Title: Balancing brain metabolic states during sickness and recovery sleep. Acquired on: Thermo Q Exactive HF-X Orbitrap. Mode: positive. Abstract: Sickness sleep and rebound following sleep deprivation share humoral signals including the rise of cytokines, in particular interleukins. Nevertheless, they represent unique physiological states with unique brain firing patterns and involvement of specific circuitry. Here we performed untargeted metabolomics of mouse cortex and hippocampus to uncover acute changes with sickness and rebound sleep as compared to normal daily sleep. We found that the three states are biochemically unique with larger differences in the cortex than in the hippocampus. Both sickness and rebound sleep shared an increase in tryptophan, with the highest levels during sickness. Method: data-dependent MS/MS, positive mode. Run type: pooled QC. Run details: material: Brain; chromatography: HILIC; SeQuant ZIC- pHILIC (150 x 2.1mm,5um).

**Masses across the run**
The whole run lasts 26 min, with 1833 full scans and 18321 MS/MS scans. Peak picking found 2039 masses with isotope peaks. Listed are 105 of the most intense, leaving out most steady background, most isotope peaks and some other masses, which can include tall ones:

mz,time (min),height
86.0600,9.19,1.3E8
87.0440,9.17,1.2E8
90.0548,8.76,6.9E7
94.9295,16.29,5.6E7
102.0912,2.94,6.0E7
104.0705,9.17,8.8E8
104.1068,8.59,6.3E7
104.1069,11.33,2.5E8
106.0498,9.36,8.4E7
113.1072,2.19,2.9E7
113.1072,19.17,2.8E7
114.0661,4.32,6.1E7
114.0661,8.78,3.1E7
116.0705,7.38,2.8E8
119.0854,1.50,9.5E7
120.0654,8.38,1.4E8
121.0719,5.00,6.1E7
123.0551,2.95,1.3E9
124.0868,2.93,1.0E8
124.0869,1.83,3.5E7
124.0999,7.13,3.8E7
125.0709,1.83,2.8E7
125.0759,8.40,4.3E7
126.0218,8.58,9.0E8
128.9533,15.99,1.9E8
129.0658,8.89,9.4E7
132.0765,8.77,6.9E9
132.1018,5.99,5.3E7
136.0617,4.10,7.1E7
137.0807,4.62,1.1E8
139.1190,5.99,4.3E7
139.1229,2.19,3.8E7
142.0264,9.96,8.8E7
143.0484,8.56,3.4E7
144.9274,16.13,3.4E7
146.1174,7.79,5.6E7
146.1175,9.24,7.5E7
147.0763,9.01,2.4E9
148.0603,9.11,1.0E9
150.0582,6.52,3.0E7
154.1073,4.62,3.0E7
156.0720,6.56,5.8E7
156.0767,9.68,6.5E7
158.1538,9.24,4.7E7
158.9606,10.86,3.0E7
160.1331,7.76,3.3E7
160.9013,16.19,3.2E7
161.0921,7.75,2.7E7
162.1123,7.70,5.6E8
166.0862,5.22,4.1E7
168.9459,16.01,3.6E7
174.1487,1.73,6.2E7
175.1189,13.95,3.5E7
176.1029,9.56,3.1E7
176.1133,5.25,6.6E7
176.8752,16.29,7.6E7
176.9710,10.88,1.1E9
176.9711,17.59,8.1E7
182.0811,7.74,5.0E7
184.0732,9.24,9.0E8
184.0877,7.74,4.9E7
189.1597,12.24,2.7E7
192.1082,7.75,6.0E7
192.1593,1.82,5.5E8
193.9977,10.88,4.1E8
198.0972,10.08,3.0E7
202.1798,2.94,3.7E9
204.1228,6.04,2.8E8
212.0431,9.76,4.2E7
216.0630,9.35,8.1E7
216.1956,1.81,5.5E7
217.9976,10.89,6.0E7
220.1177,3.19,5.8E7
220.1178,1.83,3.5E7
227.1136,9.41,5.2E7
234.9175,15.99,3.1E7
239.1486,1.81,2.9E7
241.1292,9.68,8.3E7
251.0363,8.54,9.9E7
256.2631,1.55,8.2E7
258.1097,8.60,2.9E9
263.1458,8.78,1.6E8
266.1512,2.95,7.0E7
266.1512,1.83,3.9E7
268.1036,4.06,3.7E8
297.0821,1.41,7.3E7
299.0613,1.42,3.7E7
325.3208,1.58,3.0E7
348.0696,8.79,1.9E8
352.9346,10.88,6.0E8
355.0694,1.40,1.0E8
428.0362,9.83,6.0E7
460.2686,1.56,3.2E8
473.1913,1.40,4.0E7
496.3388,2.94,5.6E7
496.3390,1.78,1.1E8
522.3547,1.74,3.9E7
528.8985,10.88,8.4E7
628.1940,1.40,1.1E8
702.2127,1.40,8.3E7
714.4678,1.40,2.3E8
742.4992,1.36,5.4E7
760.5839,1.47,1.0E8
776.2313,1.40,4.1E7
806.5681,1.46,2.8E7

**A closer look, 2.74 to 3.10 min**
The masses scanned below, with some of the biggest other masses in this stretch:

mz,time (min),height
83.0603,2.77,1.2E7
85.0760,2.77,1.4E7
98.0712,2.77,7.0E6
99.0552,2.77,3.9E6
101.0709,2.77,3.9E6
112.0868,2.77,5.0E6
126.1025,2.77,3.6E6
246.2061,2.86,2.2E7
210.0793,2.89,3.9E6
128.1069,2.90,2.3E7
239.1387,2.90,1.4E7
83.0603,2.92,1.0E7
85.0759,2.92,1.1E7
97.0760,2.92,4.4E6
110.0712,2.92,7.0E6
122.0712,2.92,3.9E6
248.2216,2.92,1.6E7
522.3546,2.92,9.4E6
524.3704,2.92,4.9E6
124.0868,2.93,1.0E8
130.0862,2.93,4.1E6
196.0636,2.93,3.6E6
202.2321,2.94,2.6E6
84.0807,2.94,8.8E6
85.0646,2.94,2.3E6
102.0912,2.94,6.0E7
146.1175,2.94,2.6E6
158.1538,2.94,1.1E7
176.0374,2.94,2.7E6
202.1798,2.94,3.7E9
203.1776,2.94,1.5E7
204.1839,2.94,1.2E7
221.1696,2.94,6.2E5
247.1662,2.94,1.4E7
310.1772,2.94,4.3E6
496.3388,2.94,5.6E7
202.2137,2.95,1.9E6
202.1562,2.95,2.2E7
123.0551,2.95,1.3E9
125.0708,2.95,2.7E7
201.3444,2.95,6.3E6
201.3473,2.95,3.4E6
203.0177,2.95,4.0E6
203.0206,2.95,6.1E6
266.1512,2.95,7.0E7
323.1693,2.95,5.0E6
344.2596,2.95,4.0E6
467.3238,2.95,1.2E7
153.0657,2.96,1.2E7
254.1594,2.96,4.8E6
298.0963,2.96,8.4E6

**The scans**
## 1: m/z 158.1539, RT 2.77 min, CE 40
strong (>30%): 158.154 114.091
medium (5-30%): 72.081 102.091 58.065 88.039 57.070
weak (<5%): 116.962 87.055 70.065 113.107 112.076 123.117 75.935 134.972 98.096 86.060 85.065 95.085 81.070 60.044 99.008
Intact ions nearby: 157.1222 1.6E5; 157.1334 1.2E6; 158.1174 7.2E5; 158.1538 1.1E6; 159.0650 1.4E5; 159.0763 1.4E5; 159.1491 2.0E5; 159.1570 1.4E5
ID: Ion C9H20NO+, likely [M+H]+ of C9H19NO; structure open.
Peak formulas, by exact mass:
- 57.070 = C4H9+
- 58.065 = C3H8N+
- 70.065 = C4H8N+ (C5H12O lost)
- 72.081 = C4H10N+ (C5H10O lost)
- 85.065 = C5H9O+ (C4H11N lost)
- 86.060 = C4H8NO+ (C5H12 lost)
- 98.096 = C6H12N+ (C3H8O lost)
- 102.091 = C5H12NO+ (C4H8 lost)
- 114.091 = C6H12NO+ (C3H8 lost)
- 123.117 = C9H15+ (H2O + NH3 lost)
- 158.154 = precursor

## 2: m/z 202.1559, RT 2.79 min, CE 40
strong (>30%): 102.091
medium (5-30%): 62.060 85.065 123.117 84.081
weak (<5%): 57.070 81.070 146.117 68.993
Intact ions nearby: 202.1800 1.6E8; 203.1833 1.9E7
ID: Ion formula probably C9H20N3O2+. The spectrum may be mixed.
Peak formulas, by exact mass:
- 62.060 = C2H8NO+
- 84.081 = C5H10N+
- 85.065 = C5H9O+
- 102.091 = C5H12NO+

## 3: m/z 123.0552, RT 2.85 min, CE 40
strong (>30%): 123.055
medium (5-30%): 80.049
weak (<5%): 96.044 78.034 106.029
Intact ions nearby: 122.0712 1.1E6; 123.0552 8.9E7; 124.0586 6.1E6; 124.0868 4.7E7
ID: Likely Nicotinamide, NC(=O)c1cccnc1 (C6H6N2O, [M+H]+). Likely class: Pyridines and derivatives.
Peak formulas, by exact mass:
- 78.034 = C5H4N+ (CH3NO lost)
- 80.049 = C5H6N+ (HNCO lost)
- 96.044 = C5H6NO+ (HCN lost)
- 106.029 = C6H4NO+ (NH3 lost)
- 123.055 = precursor
Possible structures for C6H6N2O [M+H]+ (probability):
- Nicotinamide, NC(=O)c1cccnc1: 0.71
- something else: 0.29

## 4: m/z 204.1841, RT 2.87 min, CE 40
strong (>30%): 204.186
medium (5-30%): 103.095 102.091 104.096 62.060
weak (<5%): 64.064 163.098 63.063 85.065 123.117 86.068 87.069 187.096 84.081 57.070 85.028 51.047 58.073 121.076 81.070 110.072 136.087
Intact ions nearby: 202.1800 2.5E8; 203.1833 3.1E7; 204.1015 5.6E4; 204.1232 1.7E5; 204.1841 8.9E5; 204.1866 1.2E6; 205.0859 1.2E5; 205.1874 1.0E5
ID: Unknown.

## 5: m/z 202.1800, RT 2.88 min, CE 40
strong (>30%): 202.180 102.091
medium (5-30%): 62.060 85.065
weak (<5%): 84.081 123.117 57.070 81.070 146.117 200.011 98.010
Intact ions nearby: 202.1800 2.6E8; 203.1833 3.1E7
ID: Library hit: 4-Hydroxy-1-(2-hydroxyethyl)-2,2,6,6-tetramethylpiperidine; C11H23NO2; [M+H]+; CC1(C)CC(O)CC(C)(C)N1CCO.
Peak formulas, by exact mass:
- 62.060 = C2H8NO+
- 81.070 = C6H9+
- 84.081 = C5H10N+ tetrahydropyridinium (piperidine type)
- 85.065 = C5H9O+
- 102.091 = C5H12NO+
- 123.117 = C9H15+
- 146.117 = C7H16NO2+ (C4H8 lost)
- 202.180 = precursor

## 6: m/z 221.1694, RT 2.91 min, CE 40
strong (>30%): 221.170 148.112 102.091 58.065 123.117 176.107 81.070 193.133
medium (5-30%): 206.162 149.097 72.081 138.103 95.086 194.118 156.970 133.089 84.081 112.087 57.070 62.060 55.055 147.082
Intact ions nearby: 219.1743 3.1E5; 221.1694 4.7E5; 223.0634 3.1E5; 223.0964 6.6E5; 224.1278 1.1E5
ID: By mass alone: 102.091 C5H12NO+, 72.081 C4H10N+, 62.060 C2H8NO+, 58.065 C3H8N+, 57.070 C4H9+.

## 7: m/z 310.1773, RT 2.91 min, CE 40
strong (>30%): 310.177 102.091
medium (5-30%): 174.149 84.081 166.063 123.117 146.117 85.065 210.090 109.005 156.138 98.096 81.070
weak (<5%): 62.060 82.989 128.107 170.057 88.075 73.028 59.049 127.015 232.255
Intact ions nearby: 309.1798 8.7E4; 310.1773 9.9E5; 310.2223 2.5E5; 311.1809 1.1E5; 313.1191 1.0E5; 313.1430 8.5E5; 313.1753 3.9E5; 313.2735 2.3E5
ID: Formula candidates: C13H29NO5P+, score 0.73. If C13H29NO5P+: peaks explained: 174.149 C9H20NO2+, 170.057 C4H13NO4P+, 166.063 C5H13NO3P+, 156.138 C9H18NO+, 146.117 C7H16NO2+, 128.107 C7H14NO+, 123.117 C9H15+, 109.005 C2H6O3P+, 102.091 C5H12NO+, 98.096 C6H12N+, 88.075 C4H10NO+, 85.065 C5H9O+, 84.081 C5H10N+, 82.989 H4O3P+, 81.070 C6H9+, 73.028 C3H5O2+, 62.060 C2H8NO+.

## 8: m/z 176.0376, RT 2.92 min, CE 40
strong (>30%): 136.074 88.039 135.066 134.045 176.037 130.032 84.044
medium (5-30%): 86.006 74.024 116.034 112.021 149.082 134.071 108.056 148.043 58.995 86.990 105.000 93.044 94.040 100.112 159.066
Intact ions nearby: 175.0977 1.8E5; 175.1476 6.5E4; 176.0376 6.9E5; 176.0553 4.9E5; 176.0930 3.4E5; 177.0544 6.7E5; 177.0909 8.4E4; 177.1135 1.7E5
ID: Ion formula probably C6H10NO3S+. The call may need more than this one scan. The spectrum may be mixed.
Peak formulas, by exact mass:
- 58.995 = C2H3S+
- 74.024 = C2H4NO2+
- 84.044 = C4H6NO+ (C2H4O2S lost)
- 86.006 = C3H4NS+ (C3H6O3 lost)
- 86.990 = C3H3OS+ (C3H7NO2 lost)
- 88.039 = C3H6NO2+ (C3H4OS lost)
- 105.000 = C3H5O2S+ (C3H5NO lost)
- 112.021 = C5H6NS+ (CH2O2 + H2O lost)
- 116.034 = C4H6NO3+ (C2H4S lost)
- 130.032 = C5H8NOS+ (CH2O2 lost)
- 148.043 = C5H10NO2S+ (CO lost)
- 176.037 = precursor
Possible structures for C6H9NO3S [M+H]+ (probability):
- 2-acetyl-1,3-thiazolidine-4-carboxylic acid, CC(=O)C1NC(C(=O)O)CS1: 0.19
- O=CCC1NC(C(=O)O)CS1 (in silico): 0.04
- something else: 0.77

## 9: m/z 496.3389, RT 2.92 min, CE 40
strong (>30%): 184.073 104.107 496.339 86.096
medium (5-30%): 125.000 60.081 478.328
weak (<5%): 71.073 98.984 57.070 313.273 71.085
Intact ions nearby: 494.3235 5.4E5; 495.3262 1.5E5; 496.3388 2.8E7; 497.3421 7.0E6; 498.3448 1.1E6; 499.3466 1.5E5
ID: [M+H]+ of LPC 16:0, C24H50NO7P (rule-based lipid annotation).
Peak formulas, by exact mass:
- 60.081 = C3H10N+
- 86.096 = C5H12N+
- 104.107 = C5H14NO+
- 125.000 = C2H6O4P+
- 184.073 = C5H15NO4P+
- 478.328 = C24H49NO6P+ (H2O lost)
- 496.339 = precursor

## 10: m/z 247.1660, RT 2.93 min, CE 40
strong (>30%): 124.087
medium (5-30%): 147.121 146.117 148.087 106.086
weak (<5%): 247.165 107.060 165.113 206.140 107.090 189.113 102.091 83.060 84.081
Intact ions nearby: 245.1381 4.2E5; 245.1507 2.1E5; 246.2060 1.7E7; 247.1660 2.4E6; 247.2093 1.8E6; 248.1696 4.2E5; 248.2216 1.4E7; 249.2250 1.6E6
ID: Ion formula probably C12H19N6+.
Peak formulas, by exact mass:
- 124.087 = C6H10N3+
- 148.087 = C8H10N3+ (C4H9N3 lost)
- 247.165 = precursor

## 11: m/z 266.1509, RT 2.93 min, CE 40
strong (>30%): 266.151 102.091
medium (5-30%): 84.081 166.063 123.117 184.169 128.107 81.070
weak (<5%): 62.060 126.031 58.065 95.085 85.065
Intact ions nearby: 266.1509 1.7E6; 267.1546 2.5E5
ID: By mass alone: 128.107 C7H14NO+, 123.117 C9H15+, 102.091 C5H12NO+, 84.081 C5H10N+, 81.070 C6H9+. Often a marker: 84.081 (lysine or pipecolate immonium); isomers are possible. Formula candidates: C11H25NO4P+, score 0.16; C13H25KNO2+, score 0.08.

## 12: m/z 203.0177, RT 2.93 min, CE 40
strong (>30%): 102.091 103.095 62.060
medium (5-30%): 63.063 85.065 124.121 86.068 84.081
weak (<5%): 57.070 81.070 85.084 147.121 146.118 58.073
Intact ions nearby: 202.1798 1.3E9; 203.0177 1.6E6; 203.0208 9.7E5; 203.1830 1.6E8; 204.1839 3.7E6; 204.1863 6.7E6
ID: Unknown. The spectrum may be mixed.

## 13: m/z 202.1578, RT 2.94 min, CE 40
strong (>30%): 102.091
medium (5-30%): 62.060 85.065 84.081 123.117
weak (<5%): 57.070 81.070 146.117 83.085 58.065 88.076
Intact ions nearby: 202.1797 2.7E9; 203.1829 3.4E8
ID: By mass alone: 123.117 C9H15+, 84.081 C5H10N+. The spectrum may be mixed.

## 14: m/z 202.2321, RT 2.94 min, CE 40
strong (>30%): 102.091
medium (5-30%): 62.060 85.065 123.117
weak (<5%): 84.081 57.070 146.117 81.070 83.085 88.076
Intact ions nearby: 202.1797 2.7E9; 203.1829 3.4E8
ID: No annotation. The spectrum may be mixed.

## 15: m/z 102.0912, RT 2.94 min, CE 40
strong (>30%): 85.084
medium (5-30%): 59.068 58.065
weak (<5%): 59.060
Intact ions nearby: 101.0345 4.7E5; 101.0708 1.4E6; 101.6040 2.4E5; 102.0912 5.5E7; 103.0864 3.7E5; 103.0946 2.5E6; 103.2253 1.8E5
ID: Elutes with scan 5, which has this ion among its fragments, so it may be a piece formed before the scan. Without that clue: Composition C5H12NO+; not identified further. Possibly formed in the source. Much of the strong signal is not assigned to this ion.

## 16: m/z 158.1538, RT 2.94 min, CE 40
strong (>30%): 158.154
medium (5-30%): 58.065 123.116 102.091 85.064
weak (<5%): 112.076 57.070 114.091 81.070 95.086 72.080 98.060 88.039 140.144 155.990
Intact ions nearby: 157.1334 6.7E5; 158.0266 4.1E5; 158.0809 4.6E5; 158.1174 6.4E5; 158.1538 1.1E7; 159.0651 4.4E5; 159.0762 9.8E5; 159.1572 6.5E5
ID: [M+H]+ of C9H19NO; a weak lead is 2,2,6,6-Tetramethyl-4-piperidinol, CC1(C)CC(O)CC(C)(C)N1 or something close to it.
Peak formulas, by exact mass:
- 57.070 = C4H9+
- 58.065 = C3H8N+
- 72.080 = C4H10N+ (C5H10O lost)
- 81.070 = C6H9+
- 85.064 = C5H9O+ (C4H11N lost)
- 95.086 = C7H11+
- 102.091 = C5H12NO+ (C4H8 lost)
- 114.091 = C6H12NO+ (C3H8 lost)
- 123.116 = C9H15+ (H2O + NH3 lost)
- 158.154 = precursor
Possible structures for C9H19NO [M+H]+ (probability):
- 2,2,6,6-Tetramethyl-4-piperidinol, CC1(C)CC(O)CC(C)(C)N1: 0.44
- something else: 0.56

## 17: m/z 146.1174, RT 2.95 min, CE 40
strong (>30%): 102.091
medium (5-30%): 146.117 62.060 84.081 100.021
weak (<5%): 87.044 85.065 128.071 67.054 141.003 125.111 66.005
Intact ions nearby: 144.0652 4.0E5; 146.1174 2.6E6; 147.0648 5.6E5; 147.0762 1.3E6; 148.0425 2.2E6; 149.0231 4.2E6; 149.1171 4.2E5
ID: Composition C7H16NO2+; not identified further.
Peak formulas, by exact mass:
- 62.060 = C2H8NO+ (C5H8O lost)
- 84.081 = C5H10N+ (C2H6O2 lost)
- 87.044 = C4H7O2+ (C3H9N lost)
- 102.091 = C5H12NO+ (C2H4O lost)
- 146.117 = precursor

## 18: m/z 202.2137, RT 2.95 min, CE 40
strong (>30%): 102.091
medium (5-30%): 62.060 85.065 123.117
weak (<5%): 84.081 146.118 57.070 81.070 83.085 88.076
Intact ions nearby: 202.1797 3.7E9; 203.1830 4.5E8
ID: Not annotated. The spectrum may be mixed.

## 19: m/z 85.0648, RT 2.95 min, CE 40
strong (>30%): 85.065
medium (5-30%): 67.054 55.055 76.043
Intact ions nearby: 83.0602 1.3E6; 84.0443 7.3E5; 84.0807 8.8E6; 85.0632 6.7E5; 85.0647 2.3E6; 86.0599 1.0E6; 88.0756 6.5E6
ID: Appears at about the same time as scan 5, whose fragments include this mass, so it may be a piece formed before the scan. Without that clue: Ion C5H9O+, likely [M+H]+ of C5H8O; structure open.
Peak formulas, by exact mass:
- 55.055 = C4H7+ (CH2O lost)
- 67.054 = C5H7+ (H2O lost)
- 85.065 = precursor
Possible structures for C5H8O [M+H]+ (probability):
- 1-bicyclo[1.1.0]butanylmethanol, OCC12CC1C2: 0.15
- 5-methyl-2-oxabicyclo[2.1.0]pentane, CC1C2COC12: 0.10
- 4-pentenal, C=CCCC=O: 0.08
- something else: 0.67

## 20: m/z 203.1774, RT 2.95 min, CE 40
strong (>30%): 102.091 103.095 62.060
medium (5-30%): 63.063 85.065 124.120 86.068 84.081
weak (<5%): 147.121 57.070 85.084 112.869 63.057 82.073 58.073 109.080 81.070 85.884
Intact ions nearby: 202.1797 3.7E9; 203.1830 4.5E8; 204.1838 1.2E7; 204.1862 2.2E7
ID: The ion at 102.091 would be the monomer if this is a proton-bound dimer. By mass alone: 62.060 C2H8NO+. The spectrum may be mixed.

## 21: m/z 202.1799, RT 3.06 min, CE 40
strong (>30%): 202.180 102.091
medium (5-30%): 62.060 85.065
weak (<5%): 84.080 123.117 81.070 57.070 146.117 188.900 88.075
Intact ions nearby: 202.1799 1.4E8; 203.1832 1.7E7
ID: C11H23NO2, seen as [M+H]+. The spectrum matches 4-Hydroxy-1-(2-hydroxyethyl)-2,2,6,6-tetramethylpiperidine, CC1(C)CC(O)CC(C)(C)N1CCO (MSI level 2).
Peak formulas, by exact mass:
- 62.060 = C2H8NO+
- 81.070 = C6H9+
- 84.080 = C5H10N+ tetrahydropyridinium (piperidine type)
- 85.065 = C5H9O+
- 88.075 = C4H10NO+
- 102.091 = C5H12NO+
- 123.117 = C9H15+
- 146.117 = C7H16NO2+ (C4H8 lost)
- 202.180 = precursor

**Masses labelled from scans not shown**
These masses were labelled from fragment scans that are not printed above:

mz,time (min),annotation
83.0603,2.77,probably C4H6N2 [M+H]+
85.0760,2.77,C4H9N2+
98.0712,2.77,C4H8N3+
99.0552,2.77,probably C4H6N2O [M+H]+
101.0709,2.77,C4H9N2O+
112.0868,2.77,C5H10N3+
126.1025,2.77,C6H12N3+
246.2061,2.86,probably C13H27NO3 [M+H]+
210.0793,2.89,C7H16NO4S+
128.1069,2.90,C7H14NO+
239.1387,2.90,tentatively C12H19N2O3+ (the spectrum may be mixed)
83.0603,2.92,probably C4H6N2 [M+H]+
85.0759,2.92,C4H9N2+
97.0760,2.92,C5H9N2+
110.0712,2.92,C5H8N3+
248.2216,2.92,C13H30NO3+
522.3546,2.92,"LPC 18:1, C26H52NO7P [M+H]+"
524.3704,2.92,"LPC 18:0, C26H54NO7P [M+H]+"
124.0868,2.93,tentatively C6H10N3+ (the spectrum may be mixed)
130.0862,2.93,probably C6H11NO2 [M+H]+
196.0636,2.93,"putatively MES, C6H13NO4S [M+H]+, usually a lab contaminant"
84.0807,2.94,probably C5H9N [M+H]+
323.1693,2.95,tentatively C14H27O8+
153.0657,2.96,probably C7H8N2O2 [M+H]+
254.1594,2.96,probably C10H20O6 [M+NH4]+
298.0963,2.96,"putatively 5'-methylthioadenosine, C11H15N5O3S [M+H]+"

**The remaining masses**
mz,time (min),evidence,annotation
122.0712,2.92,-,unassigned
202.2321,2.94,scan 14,unassigned
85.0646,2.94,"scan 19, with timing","C5H9O+, probably an in-source fragment of the molecule that gives 202.1798 (C11H23NO2), usually a lab contaminant"
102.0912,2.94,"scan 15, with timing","C5H12NO+, probably an in-source fragment of the molecule that gives 202.1798 (C11H23NO2), usually a lab contaminant"
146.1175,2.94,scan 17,C7H16NO2+
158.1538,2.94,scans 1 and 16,"tentatively 2,2,6,6-Tetramethyl-4-piperidinol or an isomer, C9H19NO [M+H]+, usually a lab contaminant"
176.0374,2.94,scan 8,tentatively C6H10NO3S+ (the spectrum may be mixed)
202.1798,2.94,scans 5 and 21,"putatively 4-Hydroxy-1-(2-hydroxyethyl)-2,2,6,6-tetramethylpiperidine, C11H23NO2 [M+H]+, usually a lab contaminant"
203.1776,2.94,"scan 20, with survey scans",probably an isotope peak of 202.1798
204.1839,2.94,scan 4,unassigned
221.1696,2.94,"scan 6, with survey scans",probably an isotope peak of 219.1741
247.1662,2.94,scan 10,tentatively C12H19N6+
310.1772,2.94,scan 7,unassigned
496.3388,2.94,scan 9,"LPC 16:0, C24H50NO7P [M+H]+"
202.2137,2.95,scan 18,unassigned
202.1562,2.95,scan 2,tentatively C9H20N3O2+ (the spectrum may be mixed)
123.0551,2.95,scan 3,"likely Nicotinamide, C6H6N2O [M+H]+"
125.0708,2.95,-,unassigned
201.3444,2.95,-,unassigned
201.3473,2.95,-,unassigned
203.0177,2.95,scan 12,unassigned
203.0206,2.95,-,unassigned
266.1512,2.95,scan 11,unassigned
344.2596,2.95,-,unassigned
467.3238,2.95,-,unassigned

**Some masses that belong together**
- At 2.94 min, 3 masses probably come from one molecule, putatively 4-Hydroxy-1-(2-hydroxyethyl)-2,2,6,6-tetramethylpiperidine (C11H23NO2), usually a lab contaminant: 202.1798 [M+H]+, 85.0646 fragment and 102.0912 fragment.